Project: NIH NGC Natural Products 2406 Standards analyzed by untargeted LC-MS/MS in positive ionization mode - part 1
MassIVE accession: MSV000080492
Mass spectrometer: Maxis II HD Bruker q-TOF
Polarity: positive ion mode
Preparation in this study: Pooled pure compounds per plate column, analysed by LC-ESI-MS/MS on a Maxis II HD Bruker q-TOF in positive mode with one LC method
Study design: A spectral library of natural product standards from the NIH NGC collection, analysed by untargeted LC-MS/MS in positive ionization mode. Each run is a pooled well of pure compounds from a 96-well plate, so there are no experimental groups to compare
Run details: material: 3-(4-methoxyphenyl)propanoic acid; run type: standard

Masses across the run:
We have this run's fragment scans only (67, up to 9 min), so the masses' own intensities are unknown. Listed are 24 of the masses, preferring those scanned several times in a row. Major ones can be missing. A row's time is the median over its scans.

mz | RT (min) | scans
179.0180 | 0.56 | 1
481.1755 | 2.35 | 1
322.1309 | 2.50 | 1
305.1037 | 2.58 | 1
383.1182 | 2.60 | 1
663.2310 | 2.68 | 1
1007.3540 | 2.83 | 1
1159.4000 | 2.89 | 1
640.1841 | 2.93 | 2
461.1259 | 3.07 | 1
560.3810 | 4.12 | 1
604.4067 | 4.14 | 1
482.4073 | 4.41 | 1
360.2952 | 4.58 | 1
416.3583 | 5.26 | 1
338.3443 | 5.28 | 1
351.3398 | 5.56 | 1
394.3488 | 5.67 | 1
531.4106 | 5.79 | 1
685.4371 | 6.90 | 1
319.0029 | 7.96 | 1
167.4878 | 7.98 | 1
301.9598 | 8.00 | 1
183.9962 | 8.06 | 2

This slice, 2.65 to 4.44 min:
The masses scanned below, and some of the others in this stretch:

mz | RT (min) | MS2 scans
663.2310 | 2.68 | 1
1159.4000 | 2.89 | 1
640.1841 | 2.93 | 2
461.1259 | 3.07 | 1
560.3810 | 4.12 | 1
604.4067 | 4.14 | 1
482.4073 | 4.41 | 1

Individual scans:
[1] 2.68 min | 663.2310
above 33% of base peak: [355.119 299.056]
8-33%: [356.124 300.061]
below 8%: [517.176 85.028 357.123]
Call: Likely formula C32H38O15 ([M+H]+, ion C32H39O15+). Class: Flavonoids.
Structure candidates for C32H38O15 [M+H]+, most likely first:
Epimedoside A, CC(C)=CCc1c(OC2OC(CO)C(O)C(O)C2O)cc(O)c2c(=O)c(OC3OC(C)C(O)C(O)C3O)c(-c3ccc(O)cc3)oc12 (0.17)
other (0.83)

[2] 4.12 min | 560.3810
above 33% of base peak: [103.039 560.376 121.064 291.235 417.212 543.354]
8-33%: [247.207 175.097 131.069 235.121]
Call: Composition C29H54NO9+; not identified further.

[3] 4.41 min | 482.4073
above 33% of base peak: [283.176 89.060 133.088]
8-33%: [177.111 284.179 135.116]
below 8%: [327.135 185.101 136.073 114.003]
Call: Composition C25H56NO7+; not identified further. Class: Organooxygen compounds.

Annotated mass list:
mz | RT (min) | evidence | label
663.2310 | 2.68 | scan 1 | probably C32H38O15 [M+H]+
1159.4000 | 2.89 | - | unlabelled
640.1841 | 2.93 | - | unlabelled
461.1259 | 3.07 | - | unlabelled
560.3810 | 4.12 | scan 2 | C29H54NO9+
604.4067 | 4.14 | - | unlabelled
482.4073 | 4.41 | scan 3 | C25H56NO7+